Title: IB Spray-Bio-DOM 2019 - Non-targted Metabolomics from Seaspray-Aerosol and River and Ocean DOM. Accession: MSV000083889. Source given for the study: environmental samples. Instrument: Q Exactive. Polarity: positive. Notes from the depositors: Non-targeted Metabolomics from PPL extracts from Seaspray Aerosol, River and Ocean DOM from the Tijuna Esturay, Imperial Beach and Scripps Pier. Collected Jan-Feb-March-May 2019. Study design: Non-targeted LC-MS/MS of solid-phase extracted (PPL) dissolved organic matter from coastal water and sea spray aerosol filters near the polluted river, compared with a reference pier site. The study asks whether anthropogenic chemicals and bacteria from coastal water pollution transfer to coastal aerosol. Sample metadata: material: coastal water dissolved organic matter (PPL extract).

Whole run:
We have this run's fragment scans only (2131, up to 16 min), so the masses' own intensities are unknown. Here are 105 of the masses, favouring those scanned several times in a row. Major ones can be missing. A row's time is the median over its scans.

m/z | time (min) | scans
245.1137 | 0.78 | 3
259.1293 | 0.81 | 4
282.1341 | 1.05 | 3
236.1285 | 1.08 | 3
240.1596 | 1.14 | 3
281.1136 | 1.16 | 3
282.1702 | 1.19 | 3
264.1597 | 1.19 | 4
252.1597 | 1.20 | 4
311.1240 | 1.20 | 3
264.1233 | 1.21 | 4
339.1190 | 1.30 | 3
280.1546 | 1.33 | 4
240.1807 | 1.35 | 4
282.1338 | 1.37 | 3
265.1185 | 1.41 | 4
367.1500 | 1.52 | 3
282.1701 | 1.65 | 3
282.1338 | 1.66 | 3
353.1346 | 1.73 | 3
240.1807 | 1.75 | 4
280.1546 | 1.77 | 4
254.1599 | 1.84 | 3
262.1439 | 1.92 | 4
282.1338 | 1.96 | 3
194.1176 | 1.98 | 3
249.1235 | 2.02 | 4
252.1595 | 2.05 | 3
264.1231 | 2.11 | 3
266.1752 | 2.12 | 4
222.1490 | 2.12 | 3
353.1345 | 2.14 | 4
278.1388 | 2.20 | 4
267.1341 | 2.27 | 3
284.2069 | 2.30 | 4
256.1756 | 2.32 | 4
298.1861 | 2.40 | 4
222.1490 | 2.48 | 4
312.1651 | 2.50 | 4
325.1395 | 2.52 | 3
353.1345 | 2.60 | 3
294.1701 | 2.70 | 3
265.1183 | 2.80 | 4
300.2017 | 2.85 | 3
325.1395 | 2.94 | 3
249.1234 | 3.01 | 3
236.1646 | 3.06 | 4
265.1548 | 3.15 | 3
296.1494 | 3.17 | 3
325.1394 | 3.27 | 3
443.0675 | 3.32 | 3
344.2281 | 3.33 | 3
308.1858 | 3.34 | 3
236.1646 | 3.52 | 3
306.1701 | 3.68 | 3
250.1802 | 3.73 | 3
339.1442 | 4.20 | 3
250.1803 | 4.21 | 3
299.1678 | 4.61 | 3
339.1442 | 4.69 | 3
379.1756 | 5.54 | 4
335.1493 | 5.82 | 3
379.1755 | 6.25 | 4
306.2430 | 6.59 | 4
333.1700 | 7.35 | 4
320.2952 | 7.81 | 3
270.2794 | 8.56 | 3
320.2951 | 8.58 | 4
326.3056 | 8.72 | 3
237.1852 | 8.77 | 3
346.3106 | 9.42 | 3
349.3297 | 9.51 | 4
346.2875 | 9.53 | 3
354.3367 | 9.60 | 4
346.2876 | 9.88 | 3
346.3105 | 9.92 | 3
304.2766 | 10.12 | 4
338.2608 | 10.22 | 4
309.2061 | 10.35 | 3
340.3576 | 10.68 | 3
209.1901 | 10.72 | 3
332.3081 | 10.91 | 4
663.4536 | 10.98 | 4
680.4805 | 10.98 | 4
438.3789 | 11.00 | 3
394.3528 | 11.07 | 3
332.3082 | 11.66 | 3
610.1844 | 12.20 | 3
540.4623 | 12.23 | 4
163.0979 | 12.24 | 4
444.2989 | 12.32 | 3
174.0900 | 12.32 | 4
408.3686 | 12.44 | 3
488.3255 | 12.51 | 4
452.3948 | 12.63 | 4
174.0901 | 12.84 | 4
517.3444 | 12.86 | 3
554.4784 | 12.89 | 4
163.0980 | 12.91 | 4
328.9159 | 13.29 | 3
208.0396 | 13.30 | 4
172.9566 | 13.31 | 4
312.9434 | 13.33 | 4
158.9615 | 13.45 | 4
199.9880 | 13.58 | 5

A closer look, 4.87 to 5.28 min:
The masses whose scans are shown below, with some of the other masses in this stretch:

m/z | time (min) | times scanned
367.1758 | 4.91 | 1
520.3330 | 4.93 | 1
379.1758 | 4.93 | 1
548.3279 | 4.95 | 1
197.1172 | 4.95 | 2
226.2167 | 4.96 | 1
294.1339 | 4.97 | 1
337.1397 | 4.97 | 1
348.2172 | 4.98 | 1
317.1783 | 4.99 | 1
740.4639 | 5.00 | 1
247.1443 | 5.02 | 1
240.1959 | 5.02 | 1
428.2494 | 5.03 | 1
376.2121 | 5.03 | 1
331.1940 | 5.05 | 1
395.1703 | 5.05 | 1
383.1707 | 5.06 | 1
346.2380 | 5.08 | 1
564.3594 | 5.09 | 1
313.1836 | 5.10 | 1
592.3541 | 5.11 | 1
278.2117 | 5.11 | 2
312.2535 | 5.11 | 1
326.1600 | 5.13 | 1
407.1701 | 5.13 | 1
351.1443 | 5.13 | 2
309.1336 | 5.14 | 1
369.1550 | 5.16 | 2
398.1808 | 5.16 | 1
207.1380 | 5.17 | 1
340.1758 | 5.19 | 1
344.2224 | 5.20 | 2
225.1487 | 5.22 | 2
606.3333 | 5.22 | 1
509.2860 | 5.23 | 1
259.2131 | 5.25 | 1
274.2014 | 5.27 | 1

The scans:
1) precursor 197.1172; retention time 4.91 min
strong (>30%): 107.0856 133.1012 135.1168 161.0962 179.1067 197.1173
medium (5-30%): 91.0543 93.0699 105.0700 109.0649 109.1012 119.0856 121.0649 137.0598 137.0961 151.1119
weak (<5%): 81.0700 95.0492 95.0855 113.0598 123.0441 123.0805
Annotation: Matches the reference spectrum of Loliolide. Formula C11H16O3, ion [M+H]+, structure CC1(C)CC(O)CC2(C)OC(=O)C=C12.
Peak assignments: 197.1173 = precursor; 179.1067 = C11H15O2+ (H2O lost); 161.0962 = C11H13O+ (2 H2O lost); 151.1119 = C10H15O+ (CH2O2 lost); 137.0961 = C9H13O+ (C2H4O2 lost); 137.0598 = C8H9O2+ (C3H8O lost); 135.1168 = C10H15+ (CH2O3 lost); 133.1012 = C10H13+ (CH2O2 + H2O lost); 123.0805 = C8H11O+ (C3H6O2 lost); 123.0441 = C7H7O2+ (C4H10O lost); 121.0649 = C8H9O+ (C3H8O2 lost); 119.0856 = C9H11+ (C2H6O3 lost); 113.0598 = C6H9O2+ (C5H8O lost); 109.1012 = C8H13+ (C3H4O3 lost); 109.0649 = C7H9O+ (C4H8O2 lost); 107.0856 = C8H11+ (C3H6O3 lost); 105.0700 = C8H9+ (C3H8O3 lost); 95.0855 = C7H11+; 95.0492 = C6H7O+; 93.0699 = C7H9+; 91.0543 = C7H7+; 81.0700 = C6H9+

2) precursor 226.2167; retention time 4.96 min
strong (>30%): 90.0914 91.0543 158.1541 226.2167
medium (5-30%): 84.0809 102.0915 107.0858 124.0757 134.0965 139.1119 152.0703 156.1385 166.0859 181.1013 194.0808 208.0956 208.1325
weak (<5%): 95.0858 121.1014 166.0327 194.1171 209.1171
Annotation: Ion formula C14H28NO+; adduct and structure open.
Peak assignments: 226.2167 = precursor; 158.1541 = C9H20NO+ (C5H8 lost); 156.1385 = C9H18NO+ (C5H10 lost); 139.1119 = C9H15O+ (C5H13N lost); 121.1014 = C9H13+; 107.0858 = C8H11+; 102.0915 = C5H12NO+; 95.0858 = C7H11+; 91.0543 = C7H7+; 90.0914 = C4H12NO+; 84.0809 = C5H10N+

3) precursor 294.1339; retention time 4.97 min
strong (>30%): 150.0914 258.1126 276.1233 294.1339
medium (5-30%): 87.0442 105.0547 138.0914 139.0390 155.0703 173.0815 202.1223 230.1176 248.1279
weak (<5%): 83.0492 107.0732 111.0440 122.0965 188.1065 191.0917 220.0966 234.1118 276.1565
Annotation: Likely formula C15H19NO5 ([M+H]+, ion C15H20NO5+).
Peak assignments: 294.1339 = precursor; 276.1233 = C15H18NO4+ (H2O lost); 258.1126 = C15H16NO3+ (2 H2O lost); 248.1279 = C14H18NO3+ (CH2O2 lost); 230.1176 = C14H16NO2+ (CH2O2 + H2O lost); 220.0966 = C12H14NO3+ (C3H6O2 lost); 202.1223 = C13H16NO+ (C2H4O4 lost); 191.0917 = C8H15O5+; 188.1065 = C12H14NO+; 173.0815 = C8H13O4+; 155.0703 = C8H11O3+; 150.0914 = C9H12NO+; 139.0390 = C7H7O3+; 138.0914 = C8H12NO+; 105.0547 = C4H9O3+; 87.0442 = C4H7O2+

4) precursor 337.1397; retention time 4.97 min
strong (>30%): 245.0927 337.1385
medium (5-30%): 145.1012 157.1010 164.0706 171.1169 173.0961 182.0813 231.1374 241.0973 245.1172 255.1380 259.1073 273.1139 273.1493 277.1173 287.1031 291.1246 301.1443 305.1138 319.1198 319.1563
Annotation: Ion formula C16H21N2O6+; adduct and structure open.
Peak assignments: 337.1385 = precursor; 305.1138 = C15H17N2O5+ (CH4O lost); 287.1031 = C15H15N2O4+; 259.1073 = C14H15N2O3+ (C2H6O3 lost); 245.1172 = C15H17O3+ (CH4N2O3 lost); 245.0927 = C13H13N2O3+ (C3H8O3 lost); 241.0973 = C14H13N2O2+; 231.1374 = C15H19O2+; 182.0813 = C9H12NO3+; 173.0961 = C12H13O+; 171.1169 = C13H15+; 164.0706 = C9H10NO2+; 157.1010 = C12H13+; 145.1012 = C11H13+

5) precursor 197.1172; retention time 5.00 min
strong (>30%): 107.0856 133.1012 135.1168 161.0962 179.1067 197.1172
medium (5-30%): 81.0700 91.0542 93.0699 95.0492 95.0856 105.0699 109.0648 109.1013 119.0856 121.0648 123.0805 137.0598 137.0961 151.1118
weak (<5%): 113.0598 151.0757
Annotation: Level 2: Loliolide | C11H16O3 | [M+H]+ | CC1(C)CC(O)CC2(C)OC(=O)C=C12.
Peak assignments: 197.1172 = precursor; 179.1067 = C11H15O2+ (H2O lost); 161.0962 = C11H13O+ (2 H2O lost); 151.1118 = C10H15O+ (CH2O2 lost); 151.0757 = C9H11O2+ (C2H6O lost); 137.0961 = C9H13O+ (C2H4O2 lost); 137.0598 = C8H9O2+ (C3H8O lost); 135.1168 = C10H15+ (CH2O3 lost); 133.1012 = C10H13+ (CH2O2 + H2O lost); 123.0805 = C8H11O+ (C3H6O2 lost); 121.0648 = C8H9O+ (C3H8O2 lost); 119.0856 = C9H11+ (C2H6O3 lost); 113.0598 = C6H9O2+ (C5H8O lost); 109.1013 = C8H13+ (C3H4O3 lost); 109.0648 = C7H9O+ (C4H8O2 lost); 107.0856 = C8H11+ (C3H6O3 lost); 105.0699 = C8H9+ (C3H8O3 lost); 95.0856 = C7H11+; 95.0492 = C6H7O+; 93.0699 = C7H9+; 91.0542 = C7H7+; 81.0700 = C6H9+

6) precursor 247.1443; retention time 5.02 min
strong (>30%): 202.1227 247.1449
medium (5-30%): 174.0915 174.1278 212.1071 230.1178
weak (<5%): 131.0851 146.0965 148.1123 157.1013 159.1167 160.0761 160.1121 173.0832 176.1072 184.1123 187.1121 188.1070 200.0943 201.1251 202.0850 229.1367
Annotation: Ion formula C14H19N2O2+; adduct and structure open.
Peak assignments: 247.1449 = precursor; 230.1178 = C14H16NO2+ (NH3 lost); 212.1071 = C14H14NO+ (H2O + NH3 lost); 202.1227 = C13H16NO+ (CH3NO lost); 174.1278 = C12H16N+ (C2H3NO2 lost); 174.0915 = C11H12NO+ (C3H7NO lost); 159.1167 = C12H15+ (C2H4N2O2 lost)

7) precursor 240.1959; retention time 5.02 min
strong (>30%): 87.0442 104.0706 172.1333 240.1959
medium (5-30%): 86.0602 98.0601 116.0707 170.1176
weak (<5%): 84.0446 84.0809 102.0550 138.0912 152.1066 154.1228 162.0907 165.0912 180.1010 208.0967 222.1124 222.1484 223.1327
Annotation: Likely formula C14H25NO2 ([M+H]+, ion C14H26NO2+).
Peak assignments: 240.1959 = precursor; 172.1333 = C9H18NO2+ (C5H8 lost); 170.1176 = C9H16NO2+ (C5H10 lost); 116.0707 = C5H10NO2+; 104.0706 = C4H10NO2+; 98.0601 = C5H8NO+; 87.0442 = C4H7O2+; 86.0602 = C4H8NO+
Chance of each structure for C14H25NO2 [M+H]+: CC(C)=CCN(CC=C(C)C)CCCC(=O)O (in silico) (0.11); other (0.89)

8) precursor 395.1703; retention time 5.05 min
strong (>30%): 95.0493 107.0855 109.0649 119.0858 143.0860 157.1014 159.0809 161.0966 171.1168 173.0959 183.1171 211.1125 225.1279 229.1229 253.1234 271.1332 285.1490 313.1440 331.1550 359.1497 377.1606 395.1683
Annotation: Likely formula C20H26O8 ([M+H]+, ion C20H27O8+).
Peak assignments: 395.1683 = precursor; 377.1606 = C20H25O7+ (H2O lost); 359.1497 = C20H23O6+ (2 H2O lost); 331.1550 = C19H23O5+ (CH2O2 + H2O lost); 313.1440 = C19H21O4+; 285.1490 = C18H21O3+; 271.1332 = C17H19O3+; 253.1234 = C17H17O2+; 229.1229 = C15H17O2+; 225.1279 = C16H17O+; 211.1125 = C15H15O+; 183.1171 = C14H15+; 173.0959 = C12H13O+; 171.1168 = C13H15+; 161.0966 = C11H13O+; 159.0809 = C11H11O+; 157.1014 = C12H13+; 143.0860 = C11H11+; 119.0858 = C9H11+; 109.0649 = C7H9O+; 107.0855 = C8H11+; 95.0493 = C6H7O+

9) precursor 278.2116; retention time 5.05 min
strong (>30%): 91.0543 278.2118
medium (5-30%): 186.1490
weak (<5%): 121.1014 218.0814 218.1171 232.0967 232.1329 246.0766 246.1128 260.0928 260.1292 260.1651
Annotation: Likely formula C17H28NO2 ([M]+, ion C17H28NO2+).
Peak assignments: 278.2118 = precursor; 186.1490 = C10H20NO2+ (C7H8 lost); 91.0543 = C7H7+
Chance of each structure: C[N+](C)(CCCCCCCC(=O)O)Cc1ccccc1 as [M]+ (in silico) (0.18); 10-(benzylamino)decanoic acid, O=C(O)CCCCCCCCCNCc1ccccc1 as [M+H]+ (0.04); other (0.78)

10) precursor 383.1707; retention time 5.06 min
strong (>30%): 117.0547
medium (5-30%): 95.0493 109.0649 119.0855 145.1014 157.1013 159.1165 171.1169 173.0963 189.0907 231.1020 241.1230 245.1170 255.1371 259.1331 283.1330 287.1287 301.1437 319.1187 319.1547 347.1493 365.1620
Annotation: Likely formula C19H26O8 ([M+H]+, ion C19H27O8+).
Peak assignments: 347.1493 = C19H23O6+ (2 H2O lost); 319.1547 = C18H23O5+ (CH2O2 + H2O lost); 319.1187 = C17H19O6+; 301.1437 = C18H21O4+; 287.1287 = C17H19O4+; 283.1330 = C18H19O3+; 259.1331 = C16H19O3+; 245.1170 = C15H17O3+; 241.1230 = C16H17O2+; 231.1020 = C14H15O3+; 189.0907 = C12H13O2+; 173.0963 = C12H13O+; 171.1169 = C13H15+; 159.1165 = C12H15+; 157.1013 = C12H13+; 145.1014 = C11H13+; 119.0855 = C9H11+; 117.0547 = C5H9O3+; 109.0649 = C7H9O+; 95.0493 = C6H7O+

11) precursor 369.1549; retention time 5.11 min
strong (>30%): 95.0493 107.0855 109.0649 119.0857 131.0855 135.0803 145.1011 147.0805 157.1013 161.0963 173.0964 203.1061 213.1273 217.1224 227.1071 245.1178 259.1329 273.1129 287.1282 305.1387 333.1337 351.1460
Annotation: Likely formula C18H24O8 ([M+H]+, ion C18H25O8+).
Peak assignments: 333.1337 = C18H21O6+ (2 H2O lost); 305.1387 = C17H21O5+ (CH2O2 + H2O lost); 287.1282 = C17H19O4+; 273.1129 = C16H17O4+; 259.1329 = C16H19O3+; 245.1178 = C15H17O3+; 227.1071 = C15H15O2+; 217.1224 = C14H17O2+; 213.1273 = C15H17O+; 203.1061 = C13H15O2+; 173.0964 = C12H13O+; 161.0963 = C11H13O+; 157.1013 = C12H13+; 147.0805 = C10H11O+; 145.1011 = C11H13+; 135.0803 = C9H11O+; 131.0855 = C10H11+; 119.0857 = C9H11+; 109.0649 = C7H9O+; 107.0855 = C8H11+; 95.0493 = C6H7O+

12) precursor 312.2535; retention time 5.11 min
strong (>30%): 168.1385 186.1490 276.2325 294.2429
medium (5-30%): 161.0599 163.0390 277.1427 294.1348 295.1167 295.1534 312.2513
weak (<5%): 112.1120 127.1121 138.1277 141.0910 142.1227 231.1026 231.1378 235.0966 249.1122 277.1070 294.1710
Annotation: Likely formula C18H33NO3 ([M+H]+, ion C18H34NO3+).
Peak assignments: 312.2513 = precursor; 294.2429 = C18H32NO2+ (H2O lost); 276.2325 = C18H30NO+ (2 H2O lost); 186.1490 = C10H20NO2+; 168.1385 = C10H18NO+

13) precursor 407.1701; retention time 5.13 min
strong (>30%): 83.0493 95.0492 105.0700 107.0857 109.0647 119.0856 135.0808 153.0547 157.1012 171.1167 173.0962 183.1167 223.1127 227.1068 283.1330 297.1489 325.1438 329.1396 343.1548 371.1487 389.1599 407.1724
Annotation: Likely formula C21H26O8 ([M+H]+, ion C21H27O8+).
Peak assignments: 407.1724 = precursor; 389.1599 = C21H25O7+ (H2O lost); 371.1487 = C21H23O6+ (2 H2O lost); 343.1548 = C20H23O5+ (CH2O2 + H2O lost); 325.1438 = C20H21O4+; 297.1489 = C19H21O3+; 283.1330 = C18H19O3+; 227.1068 = C15H15O2+; 223.1127 = C16H15O+; 183.1167 = C14H15+; 173.0962 = C12H13O+; 171.1167 = C13H15+; 157.1012 = C12H13+; 153.0547 = C8H9O3+; 135.0808 = C9H11O+; 119.0856 = C9H11+; 109.0647 = C7H9O+; 107.0857 = C8H11+; 105.0700 = C8H9+; 95.0492 = C6H7O+; 83.0493 = C5H7O+

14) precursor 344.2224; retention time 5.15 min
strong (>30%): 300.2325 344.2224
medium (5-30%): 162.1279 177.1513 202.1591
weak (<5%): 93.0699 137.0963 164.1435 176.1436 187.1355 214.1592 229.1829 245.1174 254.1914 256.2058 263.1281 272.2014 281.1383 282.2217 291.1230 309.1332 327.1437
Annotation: Ion formula C21H30NO3+; adduct and structure open.
Peak assignments: 344.2224 = precursor; 300.2325 = C20H30NO+ (CO2 lost); 282.2217 = C20H28N+ (CH2O3 lost); 256.2058 = C18H26N+ (C3H4O3 lost); 214.1592 = C15H20N+; 202.1591 = C14H20N+; 177.1513 = C12H19N+•; 176.1436 = C12H18N+; 164.1435 = C11H18N+; 162.1279 = C11H16N+; 137.0963 = C9H13O+

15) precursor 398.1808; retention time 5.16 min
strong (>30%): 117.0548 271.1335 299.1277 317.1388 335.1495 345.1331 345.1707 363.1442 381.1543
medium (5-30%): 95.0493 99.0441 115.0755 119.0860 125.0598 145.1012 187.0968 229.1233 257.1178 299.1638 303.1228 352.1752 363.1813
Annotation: Ion formula C19H28NO8+; adduct and structure open.
Peak assignments: 381.1543 = C19H25O8+ (NH3 lost); 363.1442 = C19H23O7+ (H2O + NH3 lost); 352.1752 = C18H26NO6+ (CH2O2 lost); 345.1331 = C19H21O6+ (2 H2O + NH3 lost); 335.1495 = C18H23O6+ (CH5NO2 lost); 317.1388 = C18H21O5+; 303.1228 = C17H19O5+; 299.1277 = C18H19O4+; 271.1335 = C17H19O3+; 257.1178 = C16H17O3+; 229.1233 = C15H17O2+; 187.0968 = C9H15O4+; 145.1012 = C11H13+; 125.0598 = C7H9O2+; 119.0860 = C9H11+; 117.0548 = C5H9O3+; 115.0755 = C6H11O2+; 99.0441 = C5H7O2+; 95.0493 = C6H7O+

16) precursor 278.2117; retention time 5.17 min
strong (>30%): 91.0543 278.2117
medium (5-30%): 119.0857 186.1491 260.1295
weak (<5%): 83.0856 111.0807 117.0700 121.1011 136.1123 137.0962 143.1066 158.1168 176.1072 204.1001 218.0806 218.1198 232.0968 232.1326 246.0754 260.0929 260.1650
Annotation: Ion formula C17H28NO2+; adduct and structure open.
Peak assignments: 278.2117 = precursor; 186.1491 = C10H20NO2+ (C7H8 lost); 176.1072 = C11H14NO+; 158.1168 = C8H16NO2+; 143.1066 = C8H15O2+; 137.0962 = C9H13O+; 136.1123 = C9H14N+; 121.1011 = C9H13+; 119.0857 = C9H11+; 117.0700 = C9H9+; 111.0807 = C7H11O+; 91.0543 = C7H7+; 83.0856 = C6H11+
Chance of each structure: C[N+](C)(CCCCCCCC(=O)O)Cc1ccccc1 as [M]+ (in silico) (0.11); 10-(benzylamino)decanoic acid, O=C(O)CCCCCCCCCNCc1ccccc1 as [M+H]+ (0.05); other (0.84)

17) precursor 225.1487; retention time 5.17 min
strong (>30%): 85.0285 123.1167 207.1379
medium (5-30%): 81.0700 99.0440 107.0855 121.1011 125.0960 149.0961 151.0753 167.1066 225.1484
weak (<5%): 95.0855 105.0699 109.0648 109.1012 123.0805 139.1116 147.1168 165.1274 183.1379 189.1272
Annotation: Likely formula C13H20O3 ([M+H]+, ion C13H21O3+).
Peak assignments: 225.1484 = precursor; 207.1379 = C13H19O2+ (H2O lost); 167.1066 = C10H15O2+ (C3H6O lost); 151.0753 = C9H11O2+ (C4H10O lost); 149.0961 = C10H13O+ (C3H8O2 lost); 139.1116 = C9H15O+ (C4H6O2 lost); 125.0960 = C8H13O+; 123.1167 = C9H15+; 123.0805 = C8H11O+; 121.1011 = C9H13+; 109.0648 = C7H9O+; 107.0855 = C8H11+; 99.0440 = C5H7O2+; 85.0285 = C4H5O2+; 81.0700 = C6H9+

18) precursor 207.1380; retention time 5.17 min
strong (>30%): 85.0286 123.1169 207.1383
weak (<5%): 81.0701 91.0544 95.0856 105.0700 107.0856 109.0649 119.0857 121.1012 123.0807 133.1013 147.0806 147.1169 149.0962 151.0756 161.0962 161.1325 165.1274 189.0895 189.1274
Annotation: Elutes with scan 17, and together they fit one molecule, C13H20O3, as [M+H]+ there and [M+H-H2O]+ here. That would make the ion C13H19O2+.
Peak assignments: 207.1383 = precursor; 189.1274 = C13H17O+ (H2O lost); 161.0962 = C11H13O+ (C2H6O lost); 151.0756 = C9H11O2+ (C4H8 lost); 123.1169 = C9H15+ (C4H4O2 lost); 119.0857 = C9H11+ (C4H8O2 lost); 85.0286 = C4H5O2+; 81.0701 = C6H9+

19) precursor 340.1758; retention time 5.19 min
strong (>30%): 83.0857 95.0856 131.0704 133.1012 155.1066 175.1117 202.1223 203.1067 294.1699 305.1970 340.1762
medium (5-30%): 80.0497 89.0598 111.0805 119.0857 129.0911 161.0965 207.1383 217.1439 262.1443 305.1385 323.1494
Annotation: Ion formula C17H26NO6+; adduct and structure open.
Peak assignments: 340.1762 = precursor; 323.1494 = C17H23O6+ (NH3 lost); 305.1385 = C17H21O5+ (H2O + NH3 lost); 294.1699 = C16H24NO4+ (CH2O2 lost); 262.1443 = C15H20NO3+ (C2H6O3 lost); 217.1439 = C11H21O4+; 207.1383 = C13H19O2+; 203.1067 = C13H15O2+; 202.1223 = C13H16NO+; 175.1117 = C12H15O+; 161.0965 = C11H13O+; 155.1066 = C9H15O2+; 133.1012 = C10H13+; 131.0704 = C6H11O3+; 129.0911 = C7H13O2+; 119.0857 = C9H11+; 111.0805 = C7H11O+; 95.0856 = C7H11+; 89.0598 = C4H9O2+; 83.0857 = C6H11+; 80.0497 = C5H6N+

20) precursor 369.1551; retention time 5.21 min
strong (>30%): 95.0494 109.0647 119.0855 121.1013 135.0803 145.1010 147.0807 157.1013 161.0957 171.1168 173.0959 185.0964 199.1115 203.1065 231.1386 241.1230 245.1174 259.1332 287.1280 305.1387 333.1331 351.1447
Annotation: Likely formula C18H24O8 ([M+H]+, ion C18H25O8+).
Peak assignments: 351.1447 = C18H23O7+ (H2O lost); 333.1331 = C18H21O6+ (2 H2O lost); 305.1387 = C17H21O5+ (CH2O2 + H2O lost); 287.1280 = C17H19O4+; 259.1332 = C16H19O3+; 245.1174 = C15H17O3+; 241.1230 = C16H17O2+; 231.1386 = C15H19O2+; 203.1065 = C13H15O2+; 199.1115 = C14H15O+; 185.0964 = C13H13O+; 173.0959 = C12H13O+; 171.1168 = C13H15+; 161.0957 = C11H13O+; 157.1013 = C12H13+; 147.0807 = C10H11O+; 145.1010 = C11H13+; 135.0803 = C9H11O+; 121.1013 = C9H13+; 119.0855 = C9H11+; 109.0647 = C7H9O+; 95.0494 = C6H7O+

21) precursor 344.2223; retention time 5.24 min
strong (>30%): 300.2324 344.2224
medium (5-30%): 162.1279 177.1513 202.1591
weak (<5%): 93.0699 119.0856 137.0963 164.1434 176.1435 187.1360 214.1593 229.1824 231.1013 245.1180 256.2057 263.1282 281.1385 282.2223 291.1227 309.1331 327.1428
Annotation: Ion formula C21H30NO3+; adduct and structure open.
Peak assignments: 344.2224 = precursor; 300.2324 = C20H30NO+ (CO2 lost); 282.2223 = C20H28N+ (CH2O3 lost); 256.2057 = C18H26N+ (C3H4O3 lost); 202.1591 = C14H20N+; 177.1513 = C12H19N+•; 176.1435 = C12H18N+; 164.1434 = C11H18N+; 162.1279 = C11H16N+; 137.0963 = C9H13O+

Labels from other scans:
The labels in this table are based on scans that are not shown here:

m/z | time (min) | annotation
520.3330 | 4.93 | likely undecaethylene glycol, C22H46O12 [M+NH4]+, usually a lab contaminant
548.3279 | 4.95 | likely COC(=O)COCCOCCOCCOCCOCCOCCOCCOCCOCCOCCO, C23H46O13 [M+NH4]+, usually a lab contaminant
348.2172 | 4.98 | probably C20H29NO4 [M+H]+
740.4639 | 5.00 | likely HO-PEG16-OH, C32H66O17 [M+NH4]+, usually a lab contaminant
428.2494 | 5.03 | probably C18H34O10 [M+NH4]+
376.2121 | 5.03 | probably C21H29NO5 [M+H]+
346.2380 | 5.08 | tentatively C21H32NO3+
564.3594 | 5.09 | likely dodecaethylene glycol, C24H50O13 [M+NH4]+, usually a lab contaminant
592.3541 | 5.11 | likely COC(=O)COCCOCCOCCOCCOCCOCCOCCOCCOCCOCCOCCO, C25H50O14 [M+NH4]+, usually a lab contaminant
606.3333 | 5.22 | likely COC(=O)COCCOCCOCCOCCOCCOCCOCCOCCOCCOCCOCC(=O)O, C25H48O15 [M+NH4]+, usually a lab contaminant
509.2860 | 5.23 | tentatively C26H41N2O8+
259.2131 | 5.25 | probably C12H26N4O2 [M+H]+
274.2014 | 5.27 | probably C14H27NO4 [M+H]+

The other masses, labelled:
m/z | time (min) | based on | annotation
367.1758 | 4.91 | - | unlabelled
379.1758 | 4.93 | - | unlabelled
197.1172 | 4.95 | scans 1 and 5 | putatively Loliolide, C11H16O3 [M+H]+
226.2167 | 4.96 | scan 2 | C14H28NO+
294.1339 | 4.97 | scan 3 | probably C15H19NO5 [M+H]+
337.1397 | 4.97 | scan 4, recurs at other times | C16H21N2O6+ (perhaps background, or a peak's tail)
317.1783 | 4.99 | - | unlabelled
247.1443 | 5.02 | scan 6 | C14H19N2O2+
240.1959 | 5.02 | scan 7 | probably C14H25NO2 [M+H]+
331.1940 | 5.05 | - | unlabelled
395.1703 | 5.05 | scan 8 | probably C20H26O8 [M+H]+
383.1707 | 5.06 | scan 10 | probably C19H26O8 [M+H]+
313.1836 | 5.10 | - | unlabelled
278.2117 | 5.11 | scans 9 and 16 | probably C17H28NO2 [M]+
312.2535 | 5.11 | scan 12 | probably C18H33NO3 [M+H]+
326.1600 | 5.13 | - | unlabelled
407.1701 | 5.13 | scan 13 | probably C21H26O8 [M+H]+
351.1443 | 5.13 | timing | probably [M+H-H2O]+ of the molecule that gives 369.1550 (C18H24O8)
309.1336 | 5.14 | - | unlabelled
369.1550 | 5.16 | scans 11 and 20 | probably C18H24O8 [M+H]+
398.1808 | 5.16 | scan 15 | C19H28NO8+
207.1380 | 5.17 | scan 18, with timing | probably [M+H-H2O]+ of the molecule that gives 225.1487 (C13H20O3)
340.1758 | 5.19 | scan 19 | C17H26NO6+
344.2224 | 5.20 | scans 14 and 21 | C21H30NO3+
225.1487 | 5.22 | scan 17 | probably C13H20O3 [M+H]+

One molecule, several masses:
- At 5.16 min, 2 masses probably come from one molecule, C18H24O8: 369.1550 [M+H]+ and 351.1443 [M+H-H2O]+.
- At 5.22 min, 2 masses probably come from one molecule, C13H20O3: 225.1487 [M+H]+ and 207.1380 [M+H-H2O]+.